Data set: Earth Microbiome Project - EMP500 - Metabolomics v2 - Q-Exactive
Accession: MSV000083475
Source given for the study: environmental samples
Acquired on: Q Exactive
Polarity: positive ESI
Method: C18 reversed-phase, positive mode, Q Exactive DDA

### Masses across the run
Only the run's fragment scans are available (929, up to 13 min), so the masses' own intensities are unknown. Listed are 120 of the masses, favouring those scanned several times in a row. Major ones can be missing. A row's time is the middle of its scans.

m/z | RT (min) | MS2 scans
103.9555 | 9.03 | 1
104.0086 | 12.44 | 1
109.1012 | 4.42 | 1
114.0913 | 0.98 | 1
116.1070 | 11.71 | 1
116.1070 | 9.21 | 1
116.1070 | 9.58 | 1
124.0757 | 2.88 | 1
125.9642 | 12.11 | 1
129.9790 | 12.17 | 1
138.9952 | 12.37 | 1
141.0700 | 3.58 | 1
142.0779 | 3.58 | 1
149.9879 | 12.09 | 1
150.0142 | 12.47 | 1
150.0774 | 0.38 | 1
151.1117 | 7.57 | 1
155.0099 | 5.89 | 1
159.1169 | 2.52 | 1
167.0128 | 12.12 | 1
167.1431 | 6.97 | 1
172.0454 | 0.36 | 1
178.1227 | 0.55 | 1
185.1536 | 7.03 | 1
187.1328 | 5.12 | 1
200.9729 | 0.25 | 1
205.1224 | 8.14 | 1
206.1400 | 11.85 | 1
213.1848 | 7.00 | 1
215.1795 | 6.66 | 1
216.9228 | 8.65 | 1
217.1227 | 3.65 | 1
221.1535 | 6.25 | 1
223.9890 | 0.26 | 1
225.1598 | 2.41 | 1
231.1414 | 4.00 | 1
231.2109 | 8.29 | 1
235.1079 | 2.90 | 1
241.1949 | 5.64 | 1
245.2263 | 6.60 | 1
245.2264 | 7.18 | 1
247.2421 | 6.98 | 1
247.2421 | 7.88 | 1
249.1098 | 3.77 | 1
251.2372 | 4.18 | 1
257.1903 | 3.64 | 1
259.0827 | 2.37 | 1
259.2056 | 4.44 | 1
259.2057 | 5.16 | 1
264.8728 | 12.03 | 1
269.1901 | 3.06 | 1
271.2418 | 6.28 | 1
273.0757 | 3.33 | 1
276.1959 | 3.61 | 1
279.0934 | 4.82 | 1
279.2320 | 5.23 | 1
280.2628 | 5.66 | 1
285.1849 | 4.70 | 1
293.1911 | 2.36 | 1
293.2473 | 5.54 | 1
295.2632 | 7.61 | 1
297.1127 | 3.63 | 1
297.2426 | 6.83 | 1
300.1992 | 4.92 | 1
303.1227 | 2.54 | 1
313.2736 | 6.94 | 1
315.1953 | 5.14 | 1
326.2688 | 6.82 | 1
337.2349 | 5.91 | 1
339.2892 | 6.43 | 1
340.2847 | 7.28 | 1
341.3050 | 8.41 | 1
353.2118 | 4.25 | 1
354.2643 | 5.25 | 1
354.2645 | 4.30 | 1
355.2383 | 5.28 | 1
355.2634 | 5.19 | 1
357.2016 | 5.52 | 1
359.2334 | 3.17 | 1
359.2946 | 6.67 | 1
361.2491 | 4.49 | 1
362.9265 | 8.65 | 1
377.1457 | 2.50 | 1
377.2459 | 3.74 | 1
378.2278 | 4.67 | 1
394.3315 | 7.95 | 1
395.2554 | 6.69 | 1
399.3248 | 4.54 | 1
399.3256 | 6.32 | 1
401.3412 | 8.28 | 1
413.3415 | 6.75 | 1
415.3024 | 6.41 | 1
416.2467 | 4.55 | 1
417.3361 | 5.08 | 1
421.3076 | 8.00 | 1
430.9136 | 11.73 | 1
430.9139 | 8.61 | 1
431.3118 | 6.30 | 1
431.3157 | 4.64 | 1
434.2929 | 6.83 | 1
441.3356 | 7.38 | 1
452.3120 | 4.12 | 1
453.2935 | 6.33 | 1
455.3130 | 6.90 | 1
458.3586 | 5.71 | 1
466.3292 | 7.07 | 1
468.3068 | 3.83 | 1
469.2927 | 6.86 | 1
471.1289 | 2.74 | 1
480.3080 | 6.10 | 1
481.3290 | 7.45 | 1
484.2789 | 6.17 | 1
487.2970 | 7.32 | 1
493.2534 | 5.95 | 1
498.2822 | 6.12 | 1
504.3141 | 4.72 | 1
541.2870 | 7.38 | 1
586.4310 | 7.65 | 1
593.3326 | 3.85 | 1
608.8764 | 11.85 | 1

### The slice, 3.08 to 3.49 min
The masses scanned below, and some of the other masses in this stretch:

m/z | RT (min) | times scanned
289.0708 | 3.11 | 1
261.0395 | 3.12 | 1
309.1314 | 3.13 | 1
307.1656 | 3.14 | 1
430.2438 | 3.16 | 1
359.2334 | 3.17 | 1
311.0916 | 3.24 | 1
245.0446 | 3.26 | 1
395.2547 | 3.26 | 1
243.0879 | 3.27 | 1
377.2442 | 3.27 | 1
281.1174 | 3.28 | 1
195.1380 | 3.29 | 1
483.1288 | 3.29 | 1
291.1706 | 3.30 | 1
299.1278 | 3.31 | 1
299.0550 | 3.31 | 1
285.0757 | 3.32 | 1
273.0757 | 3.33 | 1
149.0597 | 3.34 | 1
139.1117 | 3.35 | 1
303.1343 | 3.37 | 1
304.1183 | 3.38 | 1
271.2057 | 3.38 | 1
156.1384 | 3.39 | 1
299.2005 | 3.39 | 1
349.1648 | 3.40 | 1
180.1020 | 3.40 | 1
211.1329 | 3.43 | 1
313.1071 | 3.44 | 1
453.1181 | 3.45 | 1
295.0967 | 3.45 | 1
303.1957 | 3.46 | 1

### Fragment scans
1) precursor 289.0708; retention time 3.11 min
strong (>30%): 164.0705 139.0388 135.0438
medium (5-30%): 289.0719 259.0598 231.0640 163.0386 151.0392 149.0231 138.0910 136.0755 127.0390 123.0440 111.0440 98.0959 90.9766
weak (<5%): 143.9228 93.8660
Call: C15H13O6+; most likely C15H12O6 as [M+H]+. No structure assigned.
Annotated peaks:
  m/z 289.0719 precursor
  m/z 259.0598 C14H11O5+ (loss of CH2O)
  m/z 163.0386 C9H7O3+ (loss of C6H6O3)
  m/z 151.0392 C8H7O3+ (loss of C7H6O3)
  m/z 149.0231 C8H5O3+ (loss of C7H8O3)
  m/z 139.0388 C7H7O3+ (loss of C8H6O3)
  m/z 135.0438 C8H7O2+ (loss of C7H6O4)
  m/z 127.0390 C6H7O3+ (loss of C9H6O3)
  m/z 123.0440 C7H7O2+ (loss of C8H6O4)
  m/z 111.0440 C6H7O2+ (loss of C9H6O4)
Candidates for C15H12O6 [M+H]+, with the chance of each:
  0.18 Oc1ccc2c(c1)OC1c3c(O)cc(O)cc3OC2C1O
  0.13 2-(1,3-benzodioxol-5-yl)-1-(2,4,6-trihydroxyphenyl)ethanone, O=C(Cc1ccc2c(c1)OCO2)c1c(O)cc(O)cc1O
  0.07 O=C1C=CC(C2Oc3cc(O)cc(O)c3CC2O)=CC1=O
  0.04 4-(5,7-dihydroxy-2H-chromen-3-yl)benzene-1,2,3-triol, Oc1cc(O)c2c(c1)OCC(c1ccc(O)c(O)c1O)=C2
  0.58 none of these

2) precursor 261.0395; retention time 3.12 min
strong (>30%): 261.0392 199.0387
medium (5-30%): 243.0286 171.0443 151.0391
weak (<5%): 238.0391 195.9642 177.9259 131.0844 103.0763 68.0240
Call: The ion is C13H9O6+.
Annotated peaks:
  m/z 261.0392 precursor
  m/z 243.0286 C13H7O5+ (loss of H2O)
  m/z 199.0387 C12H7O3+ (loss of CH2O3)
  m/z 171.0443 C11H7O2+ (loss of C2H2O4)

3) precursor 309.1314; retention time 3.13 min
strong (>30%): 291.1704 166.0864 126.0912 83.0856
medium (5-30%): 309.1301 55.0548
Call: By mass alone: 166.0864 C9H12NO2+, 126.0912 C7H12NO+, 83.0856 C6H11+.

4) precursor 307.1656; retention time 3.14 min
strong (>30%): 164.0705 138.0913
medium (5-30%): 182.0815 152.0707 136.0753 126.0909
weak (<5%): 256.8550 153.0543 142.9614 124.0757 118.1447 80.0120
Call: The ion is C16H23N2O4+.
Annotated peaks:
  m/z 182.0815 C9H12NO3+ (loss of C7H11NO)
  m/z 164.0705 C9H10NO2+ (loss of C7H13NO2)
  m/z 153.0543 C8H9O3+ (loss of C8H14N2O)
  m/z 152.0707 C8H10NO2+ (loss of C8H13NO2)
  m/z 138.0913 C8H12NO+ (loss of C8H11NO3)
  m/z 136.0753 C8H10NO+ (loss of C8H13NO3)
  m/z 126.0909 C7H12NO+ (loss of C9H11NO3)
  m/z 124.0757 C7H10NO+ (loss of C9H13NO3)

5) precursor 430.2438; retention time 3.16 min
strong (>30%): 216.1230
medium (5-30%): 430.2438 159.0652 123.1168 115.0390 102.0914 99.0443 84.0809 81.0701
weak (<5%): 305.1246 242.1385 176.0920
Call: The ion is C21H36NO8+.
Annotated peaks:
  m/z 430.2438 precursor
  m/z 216.1230 C10H18NO4+
  m/z 176.0920 C7H14NO4+
  m/z 159.0652 C7H11O4+
  m/z 123.1168 C9H15+
  m/z 115.0390 C5H7O3+
  m/z 102.0914 C5H12NO+
  m/z 99.0443 C5H7O2+
  m/z 84.0809 C5H10N+
  m/z 81.0701 C6H9+

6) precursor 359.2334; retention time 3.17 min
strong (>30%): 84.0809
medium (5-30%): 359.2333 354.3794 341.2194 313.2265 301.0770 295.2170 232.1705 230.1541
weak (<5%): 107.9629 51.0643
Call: The ion is C21H31N2O3+.
Annotated peaks:
  m/z 359.2333 precursor
  m/z 313.2265 C20H29N2O+ (loss of CH2O2)
  m/z 295.2170 C20H27N2+ (loss of CH2O2 + H2O)
  m/z 232.1705 C15H22NO+ (loss of C6H9NO2)
  m/z 230.1541 C15H20NO+ (loss of C6H11NO2)
  m/z 84.0809 C5H10N+

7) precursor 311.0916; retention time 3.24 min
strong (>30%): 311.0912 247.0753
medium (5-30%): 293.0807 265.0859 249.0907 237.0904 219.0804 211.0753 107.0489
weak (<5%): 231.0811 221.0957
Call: C18H15O5+; most likely C18H14O5 as [M+H]+. No structure assigned.
Annotated peaks:
  m/z 311.0912 precursor
  m/z 293.0807 C18H13O4+ (loss of H2O)
  m/z 265.0859 C17H13O3+ (loss of CH2O2)
  m/z 249.0907 C17H13O2+ (loss of CH2O3)
  m/z 247.0753 C17H11O2+ (loss of CH2O2 + H2O)
  m/z 237.0904 C16H13O2+ (loss of C2H2O3)
  m/z 221.0957 C16H13O+ (loss of C2H2O4)
  m/z 219.0804 C16H11O+ (loss of C2H4O4)
  m/z 211.0753 C14H11O2+ (loss of C4H4O3)
  m/z 107.0489 C7H7O+

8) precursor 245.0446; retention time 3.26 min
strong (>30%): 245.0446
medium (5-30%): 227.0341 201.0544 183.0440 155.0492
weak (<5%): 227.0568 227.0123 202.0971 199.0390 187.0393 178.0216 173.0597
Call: Tentatively Urolithin C, O=c1oc2cc(O)ccc2c2cc(O)c(O)cc12 (C13H8O5, [M+H]+).
Annotated peaks:
  m/z 245.0446 precursor
  m/z 227.0341 C13H7O4+ (loss of H2O)
  m/z 201.0544 C12H9O3+ (loss of CO2)
  m/z 199.0390 C12H7O3+ (loss of CH2O2)
  m/z 187.0393 C11H7O3+ (loss of C2H2O2)
  m/z 183.0440 C12H7O2+ (loss of CH2O3)
  m/z 173.0597 C11H9O2+ (loss of C2O3)
  m/z 155.0492 C11H7O+ (loss of C2H2O4)
Candidates for C13H8O5 [M+H]+, with the chance of each:
  0.51 Urolithin C, O=c1oc2cc(O)ccc2c2cc(O)c(O)cc12
  0.07 4,9,10-trihydroxybenzo[c]chromen-6-one, O=c1oc2c(O)cccc2c2c(O)c(O)ccc12
  0.42 none of these

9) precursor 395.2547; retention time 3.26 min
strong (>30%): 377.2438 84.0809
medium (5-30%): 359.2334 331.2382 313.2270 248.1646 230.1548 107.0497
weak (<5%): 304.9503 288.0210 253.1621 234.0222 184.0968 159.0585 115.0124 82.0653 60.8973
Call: Best ion formula, uncertain: C21H35N2O5+.
Annotated peaks:
  m/z 377.2438 C21H33N2O4+ (loss of H2O)
  m/z 359.2334 C21H31N2O3+ (loss of 2 H2O)
  m/z 331.2382 C20H31N2O2+ (loss of CH2O2 + H2O)
  m/z 313.2270 C20H29N2O+
  m/z 248.1646 C15H22NO2+ (loss of C6H13NO3)
  m/z 230.1548 C15H20NO+ (loss of C6H15NO4)
  m/z 107.0497 C7H7O+
  m/z 84.0809 C5H10N+

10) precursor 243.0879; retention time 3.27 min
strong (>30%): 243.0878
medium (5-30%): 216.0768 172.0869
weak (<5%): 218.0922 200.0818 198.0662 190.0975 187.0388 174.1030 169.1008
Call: C12H10N4O2, seen as [M+H]+. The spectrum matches lumichrome, Cc1cc2nc3nc(O)nc(O)c3nc2cc1C (MSI level 2).
Annotated peaks:
  m/z 243.0878 precursor
  m/z 216.0768 C11H10N3O2+ (loss of HCN)
  m/z 200.0818 C11H10N3O+ (loss of HNCO)
  m/z 198.0662 C11H8N3O+ (loss of CH3NO)
  m/z 172.0869 C10H10N3+ (loss of C2HNO2)

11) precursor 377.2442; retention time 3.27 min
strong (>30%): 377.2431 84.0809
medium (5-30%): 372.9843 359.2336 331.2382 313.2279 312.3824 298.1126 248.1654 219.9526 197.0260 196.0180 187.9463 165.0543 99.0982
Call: Best ion formula, uncertain: C21H33N2O4+.
Annotated peaks:
  m/z 377.2431 precursor
  m/z 359.2336 C21H31N2O3+ (loss of H2O)
  m/z 331.2382 C20H31N2O2+ (loss of CH2O2)
  m/z 313.2279 C20H29N2O+ (loss of CH2O2 + H2O)
  m/z 248.1654 C15H22NO2+ (loss of C6H11NO2)
  m/z 165.0543 C9H9O3+
  m/z 84.0809 C5H10N+

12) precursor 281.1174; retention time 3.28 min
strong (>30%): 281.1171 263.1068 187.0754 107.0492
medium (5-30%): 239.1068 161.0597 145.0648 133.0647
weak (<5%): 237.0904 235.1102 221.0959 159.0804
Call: The ion is C18H17O3+.
Annotated peaks:
  m/z 281.1171 precursor
  m/z 263.1068 C18H15O2+ (loss of H2O)
  m/z 239.1068 C16H15O2+ (loss of C2H2O)
  m/z 237.0904 C16H13O2+ (loss of C2H4O)
  m/z 187.0754 C12H11O2+ (loss of C6H6O)
  m/z 161.0597 C10H9O2+ (loss of C8H8O)
  m/z 145.0648 C10H9O+ (loss of C8H8O2)
  m/z 133.0647 C9H9O+ (loss of C9H8O2)
  m/z 107.0492 C7H7O+ (loss of C11H10O2)

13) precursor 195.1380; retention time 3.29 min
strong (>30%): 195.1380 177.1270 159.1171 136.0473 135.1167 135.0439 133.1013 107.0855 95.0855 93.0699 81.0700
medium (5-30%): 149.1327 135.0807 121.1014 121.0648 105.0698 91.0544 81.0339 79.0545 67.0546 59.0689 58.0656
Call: The ion is C12H19O2+.
Annotated peaks:
  m/z 195.1380 precursor
  m/z 177.1270 C12H17O+ (loss of H2O)
  m/z 159.1171 C12H15+ (loss of 2 H2O)
  m/z 149.1327 C11H17+ (loss of CH2O2)
  m/z 135.1167 C10H15+ (loss of C2H4O2)
  m/z 135.0807 C9H11O+ (loss of C3H8O)
  m/z 133.1013 C10H13+ (loss of C2H6O2)
  m/z 121.1014 C9H13+ (loss of C3H6O2)
  m/z 121.0648 C8H9O+ (loss of C4H10O)
  m/z 107.0855 C8H11+ (loss of C4H8O2)
  m/z 105.0698 C8H9+ (loss of C4H10O2)
  m/z 95.0855 C7H11+ (loss of C5H8O2)
  m/z 93.0699 C7H9+ (loss of C5H10O2)
  m/z 91.0544 C7H7+ (loss of C5H12O2)
  m/z 81.0700 C6H9+ (loss of C6H10O2)
  m/z 81.0339 C5H5O+ (loss of C7H14O)
  m/z 79.0545 C6H7+ (loss of C6H12O2)
  m/z 67.0546 C5H7+ (loss of C7H12O2)

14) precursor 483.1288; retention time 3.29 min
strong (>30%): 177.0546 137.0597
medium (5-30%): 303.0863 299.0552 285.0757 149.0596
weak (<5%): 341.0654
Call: C25H23O10+; most likely C25H22O10 as [M+H]+. No structure assigned.
Annotated peaks:
  m/z 341.0654 C18H13O7+ (loss of C7H10O3)
  m/z 303.0863 C16H15O6+ (loss of C9H8O4)
  m/z 299.0552 C16H11O6+ (loss of C9H12O4)
  m/z 285.0757 C16H13O5+ (loss of C9H10O5)
  m/z 177.0546 C10H9O3+
  m/z 149.0596 C9H9O2+
  m/z 137.0597 C8H9O2+

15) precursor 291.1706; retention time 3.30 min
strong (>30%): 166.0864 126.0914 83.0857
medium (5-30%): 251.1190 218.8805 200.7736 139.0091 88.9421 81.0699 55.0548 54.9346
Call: Best ion formula, uncertain: C16H23N2O3+.
Annotated peaks:
  m/z 166.0864 C9H12NO2+ (loss of C7H11NO)
  m/z 126.0914 C7H12NO+ (loss of C9H11NO2)
  m/z 83.0857 C6H11+
  m/z 81.0699 C6H9+
  m/z 55.0548 C4H7+

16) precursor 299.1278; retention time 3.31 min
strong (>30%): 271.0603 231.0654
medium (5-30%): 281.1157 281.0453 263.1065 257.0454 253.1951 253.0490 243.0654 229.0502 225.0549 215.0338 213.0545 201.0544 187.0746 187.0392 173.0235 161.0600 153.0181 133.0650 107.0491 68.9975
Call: Likely metal adduct ion.

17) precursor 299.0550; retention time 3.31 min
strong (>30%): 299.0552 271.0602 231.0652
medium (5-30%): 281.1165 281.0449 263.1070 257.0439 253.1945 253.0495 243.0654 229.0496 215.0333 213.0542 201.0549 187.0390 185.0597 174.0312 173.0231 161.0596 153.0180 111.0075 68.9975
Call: C16H11O6+; most likely C16H10O6 as [M+H]+. No structure assigned.
Annotated peaks:
  m/z 299.0552 precursor
  m/z 281.0449 C16H9O5+ (loss of H2O)
  m/z 271.0602 C15H11O5+ (loss of CO)
  m/z 257.0439 C14H9O5+ (loss of C2H2O)
  m/z 253.0495 C15H9O4+ (loss of CH2O2)
  m/z 243.0654 C14H11O4+ (loss of C2O2)
  m/z 229.0496 C13H9O4+ (loss of C3H2O2)
  m/z 215.0333 C12H7O4+ (loss of C4H4O2)
  m/z 213.0542 C13H9O3+ (loss of C3H2O3)
  m/z 201.0549 C12H9O3+ (loss of C4H2O3)
  m/z 187.0390 C11H7O3+ (loss of C5H4O3)
  m/z 185.0597 C12H9O2+ (loss of C4H2O4)
  m/z 174.0312 C10H6O3+•
  m/z 153.0180 C7H5O4+ (loss of C9H6O2)
  m/z 111.0075 C5H3O3+ (loss of C11H8O3)
  m/z 68.9975 C3HO2+
Candidates for C16H10O6 [M+H]+, with the chance of each:
  0.07 O=c1c2c(oc3cc(O)cc(O)c13)COc1cc(O)ccc1-2 (in silico)
  0.07 isochromeno[4,3-b]chromene-2,3,8,10-tetrol, Oc1cc(O)c2c(c1)OC1=c3cc(O)c(O)cc3=COC1=C2
  0.04 4,9,11-trihydroxy-6H-chromeno[3,4-b]chromen-12-one, O=c1c2c(oc3cc(O)cc(O)c13)COc1c(O)cccc1-2
  0.03 O=c1c2c(oc3cc(O)cc(O)c13)-c1cc(O)ccc1CO2 (in silico)
  0.79 none of these

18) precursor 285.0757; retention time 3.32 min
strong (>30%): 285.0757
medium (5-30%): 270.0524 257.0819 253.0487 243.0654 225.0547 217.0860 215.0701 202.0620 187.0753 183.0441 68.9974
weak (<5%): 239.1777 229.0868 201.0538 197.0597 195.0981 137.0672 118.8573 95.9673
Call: C16H13O5+; most likely C16H12O5 as [M+H]+. No structure assigned.
Annotated peaks:
  m/z 285.0757 precursor
  m/z 270.0524 C15H10O5+•
  m/z 253.0487 C15H9O4+ (loss of CH4O)
  m/z 243.0654 C14H11O4+ (loss of C2H2O)
  m/z 229.0868 C14H13O3+ (loss of C2O2)
  m/z 225.0547 C14H9O3+ (loss of C2H4O2)
  m/z 215.0701 C13H11O3+ (loss of C3H2O2)
  m/z 202.0620 C12H10O3+•
  m/z 201.0538 C12H9O3+ (loss of C4H4O2)
  m/z 197.0597 C13H9O2+ (loss of C3H4O3)
  m/z 187.0753 C12H11O2+ (loss of C4H2O3)
  m/z 183.0441 C12H7O2+ (loss of C4H6O3)
  m/z 68.9974 C3HO2+

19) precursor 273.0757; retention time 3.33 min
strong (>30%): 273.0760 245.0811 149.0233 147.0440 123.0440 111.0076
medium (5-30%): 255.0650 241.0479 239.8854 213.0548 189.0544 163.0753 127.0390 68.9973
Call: The ion is C15H13O5+.
Annotated peaks:
  m/z 273.0760 precursor
  m/z 255.0650 C15H11O4+ (loss of H2O)
  m/z 245.0811 C14H13O4+ (loss of CO)
  m/z 213.0548 C13H9O3+ (loss of C2H4O2)
  m/z 189.0544 C11H9O3+ (loss of C4H4O2)
  m/z 149.0233 C8H5O3+ (loss of C7H8O2)
  m/z 147.0440 C9H7O2+ (loss of C6H6O3)
  m/z 127.0390 C6H7O3+ (loss of C9H6O2)
  m/z 123.0440 C7H7O2+ (loss of C8H6O3)
  m/z 111.0076 C5H3O3+ (loss of C10H10O2)
  m/z 68.9973 C3HO2+
Candidates for C15H12O5 [M+H]+, with the chance of each:
  0.17 2-(3,4-dihydroxyphenyl)-2H-chromene-5,7-diol, Oc1cc(O)c2c(c1)OC(c1ccc(O)c(O)c1)C=C2
  0.13 O=c1cc(O)cc(C=CC=Cc2ccc(O)c(O)c2)o1 (in silico)
  0.70 none of these

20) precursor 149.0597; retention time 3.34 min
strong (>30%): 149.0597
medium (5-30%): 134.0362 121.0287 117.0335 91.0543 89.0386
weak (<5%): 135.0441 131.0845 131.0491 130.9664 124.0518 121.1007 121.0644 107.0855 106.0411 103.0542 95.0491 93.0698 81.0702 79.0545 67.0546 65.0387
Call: The ion is C9H9O2+.
Annotated peaks:
  m/z 149.0597 precursor
  m/z 135.0441 C8H7O2+ (loss of CH2)
  m/z 134.0362 C8H6O2+•
  m/z 131.0491 C9H7O+ (loss of H2O)
  m/z 124.0518 C7H8O2+•
  m/z 121.0644 C8H9O+ (loss of CO)
  m/z 121.0287 C7H5O2+ (loss of C2H4)
  m/z 117.0335 C8H5O+ (loss of CH4O)
  m/z 106.0411 C7H6O+•
  m/z 103.0542 C8H7+ (loss of CH2O2)
  m/z 95.0491 C6H7O+ (loss of C3H2O)
  m/z 93.0698 C7H9+ (loss of C2O2)
  m/z 91.0543 C7H7+ (loss of C2H2O2)
  m/z 89.0386 C7H5+ (loss of C2H4O2)
  m/z 79.0545 C6H7+ (loss of C3H2O2)
  m/z 67.0546 C5H7+ (loss of C4H2O2)
  m/z 65.0387 C5H5+ (loss of C4H4O2)

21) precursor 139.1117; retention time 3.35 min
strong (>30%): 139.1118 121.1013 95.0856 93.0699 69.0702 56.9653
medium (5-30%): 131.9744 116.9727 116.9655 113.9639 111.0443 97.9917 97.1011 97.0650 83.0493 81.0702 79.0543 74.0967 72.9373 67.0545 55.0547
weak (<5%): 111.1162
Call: The ion is C9H15O+.
Annotated peaks:
  m/z 139.1118 precursor
  m/z 121.1013 C9H13+ (loss of H2O)
  m/z 111.1162 C8H15+ (loss of CO)
  m/z 97.1011 C7H13+ (loss of C2H2O)
  m/z 97.0650 C6H9O+ (loss of C3H6)
  m/z 95.0856 C7H11+ (loss of C2H4O)
  m/z 93.0699 C7H9+ (loss of C2H6O)
  m/z 83.0493 C5H7O+ (loss of C4H8)
  m/z 81.0702 C6H9+ (loss of C3H6O)
  m/z 79.0543 C6H7+ (loss of C3H8O)
  m/z 69.0702 C5H9+ (loss of C4H6O)
  m/z 67.0545 C5H7+ (loss of C4H8O)
  m/z 55.0547 C4H7+ (loss of C5H8O)
Candidates, with the chance of each:
  0.10 Trans,cis-2,6-Nonadienal, CCC=CCCC=CC=O as [M+H]+
  0.05 4-Hydroxynonenal, CCCCCC(O)C=CC=O as [M+H-H2O]+
  0.03 2-prop-2-enylcyclohexan-1-one, C=CCC1CCCCC1=O as [M+H]+
  0.82 none of these

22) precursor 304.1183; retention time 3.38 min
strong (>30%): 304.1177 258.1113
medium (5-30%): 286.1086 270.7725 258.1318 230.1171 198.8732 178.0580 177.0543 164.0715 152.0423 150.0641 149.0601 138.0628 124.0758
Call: Best ion formula, uncertain: C16H18NO5+.

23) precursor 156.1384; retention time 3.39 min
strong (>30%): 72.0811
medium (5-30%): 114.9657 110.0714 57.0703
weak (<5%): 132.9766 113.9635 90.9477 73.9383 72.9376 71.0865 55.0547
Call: C9H18NO+; most likely C9H17NO as [M+H]+. No structure assigned.
Annotated peaks:
  m/z 72.0811 C4H10N+ (loss of C5H8O)
  m/z 57.0703 C4H9+ (loss of C5H9NO)

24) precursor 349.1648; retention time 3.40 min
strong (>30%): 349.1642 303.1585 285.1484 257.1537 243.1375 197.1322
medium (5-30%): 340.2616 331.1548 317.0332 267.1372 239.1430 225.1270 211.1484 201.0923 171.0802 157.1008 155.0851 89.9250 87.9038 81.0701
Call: C19H25O6+; most likely C19H24O6 as [M+H]+. No structure assigned.
Annotated peaks:
  m/z 349.1642 precursor
  m/z 331.1548 C19H23O5+ (loss of H2O)
  m/z 303.1585 C18H23O4+ (loss of CH2O2)
  m/z 285.1484 C18H21O3+ (loss of CH2O2 + H2O)
  m/z 267.1372 C18H19O2+
  m/z 257.1537 C17H21O2+ (loss of C2H4O4)
  m/z 243.1375 C16H19O2+ (loss of C3H6O4)
  m/z 239.1430 C17H19O+ (loss of C2H6O5)
  m/z 225.1270 C16H17O+ (loss of C3H8O5)
  m/z 211.1484 C16H19+ (loss of C3H6O6)
  m/z 197.1322 C15H17+ (loss of C4H8O6)
  m/z 171.0802 C12H11O+ (loss of C7H14O5)
  m/z 157.1008 C12H13+ (loss of C7H12O6)
  m/z 155.0851 C12H11+ (loss of C7H14O6)
  m/z 81.0701 C6H9+

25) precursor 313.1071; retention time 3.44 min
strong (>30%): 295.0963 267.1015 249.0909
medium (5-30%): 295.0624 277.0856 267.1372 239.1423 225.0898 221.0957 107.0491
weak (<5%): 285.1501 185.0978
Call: C18H17O5+; most likely C18H16O5 as [M+H]+. No structure assigned.
Annotated peaks:
  m/z 295.0963 C18H15O4+ (loss of H2O)
  m/z 277.0856 C18H13O3+ (loss of 2 H2O)
  m/z 267.1015 C17H15O3+ (loss of CH2O2)
  m/z 249.0909 C17H13O2+ (loss of CH2O2 + H2O)
  m/z 221.0957 C16H13O+ (loss of C2H4O4)
  m/z 107.0491 C7H7O+

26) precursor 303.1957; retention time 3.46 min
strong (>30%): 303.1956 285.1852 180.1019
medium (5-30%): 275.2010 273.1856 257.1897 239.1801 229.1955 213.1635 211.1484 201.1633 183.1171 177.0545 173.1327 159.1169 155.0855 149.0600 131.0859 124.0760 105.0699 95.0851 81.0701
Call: The ion is C19H27O3+.
Annotated peaks:
  m/z 303.1956 precursor
  m/z 285.1852 C19H25O2+ (loss of H2O)
  m/z 275.2010 C18H27O2+ (loss of CO)
  m/z 273.1856 C18H25O2+ (loss of CH2O)
  m/z 257.1897 C18H25O+ (loss of CH2O2)
  m/z 239.1801 C18H23+ (loss of CH2O2 + H2O)
  m/z 229.1955 C17H25+ (loss of C2H2O3)
  m/z 213.1635 C16H21+ (loss of C3H6O3)
  m/z 211.1484 C16H19+ (loss of C3H8O3)
  m/z 201.1633 C15H21+ (loss of C4H6O3)
  m/z 183.1171 C14H15+ (loss of C5H12O3)
  m/z 177.0545 C10H9O3+ (loss of C9H18)
  m/z 173.1327 C13H17+ (loss of C6H10O3)
  m/z 159.1169 C12H15+ (loss of C7H12O3)
  m/z 155.0855 C12H11+ (loss of C7H16O3)
  m/z 149.0600 C9H9O2+ (loss of C10H18O)
  m/z 131.0859 C10H11+ (loss of C9H16O3)
  m/z 105.0699 C8H9+ (loss of C11H18O3)
  m/z 95.0851 C7H11+
  m/z 81.0701 C6H9+

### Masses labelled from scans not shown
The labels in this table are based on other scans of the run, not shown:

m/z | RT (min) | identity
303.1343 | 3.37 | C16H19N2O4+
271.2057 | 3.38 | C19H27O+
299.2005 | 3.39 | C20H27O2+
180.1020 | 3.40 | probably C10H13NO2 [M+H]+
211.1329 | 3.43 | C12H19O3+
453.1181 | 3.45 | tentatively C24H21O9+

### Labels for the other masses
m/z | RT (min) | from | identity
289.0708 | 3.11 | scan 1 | probably C15H12O6 [M+H]+
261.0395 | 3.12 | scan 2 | C13H9O6+
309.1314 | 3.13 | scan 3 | unknown
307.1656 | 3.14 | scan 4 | C16H23N2O4+
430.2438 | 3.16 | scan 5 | C21H36NO8+
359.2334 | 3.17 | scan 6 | C21H31N2O3+
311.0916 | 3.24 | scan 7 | probably C18H14O5 [M+H]+
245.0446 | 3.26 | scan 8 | tentatively Urolithin C, C13H8O5 [M+H]+
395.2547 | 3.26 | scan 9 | tentatively C21H35N2O5+
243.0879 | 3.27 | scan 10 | putatively lumichrome, C12H10N4O2 [M+H]+
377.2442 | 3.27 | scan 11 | tentatively C21H33N2O4+
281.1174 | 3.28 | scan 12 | C18H17O3+
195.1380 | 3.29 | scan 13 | C12H19O2+
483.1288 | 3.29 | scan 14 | probably C25H22O10 [M+H]+
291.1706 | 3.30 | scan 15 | tentatively C16H23N2O3+
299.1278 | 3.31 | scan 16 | probably a metal adduct ion
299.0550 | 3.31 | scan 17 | probably C16H10O6 [M+H]+
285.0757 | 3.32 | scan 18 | probably C16H12O5 [M+H]+
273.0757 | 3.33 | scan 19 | C15H13O5+
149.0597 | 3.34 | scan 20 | C9H9O2+
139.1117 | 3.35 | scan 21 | C9H15O+
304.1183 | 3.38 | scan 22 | tentatively C16H18NO5+
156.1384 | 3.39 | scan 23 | probably C9H17NO [M+H]+
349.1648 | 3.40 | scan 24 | probably C19H24O6 [M+H]+
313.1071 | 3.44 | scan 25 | probably C18H16O5 [M+H]+
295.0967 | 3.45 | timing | probably [M+H-H2O]+ of the molecule that gives 313.1071 (C18H16O5)
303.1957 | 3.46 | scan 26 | C19H27O3+

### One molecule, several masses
- At 3.44 min, 2 masses probably come from one molecule, C18H16O5: 313.1071 [M+H]+ and 295.0967 [M+H-H2O]+.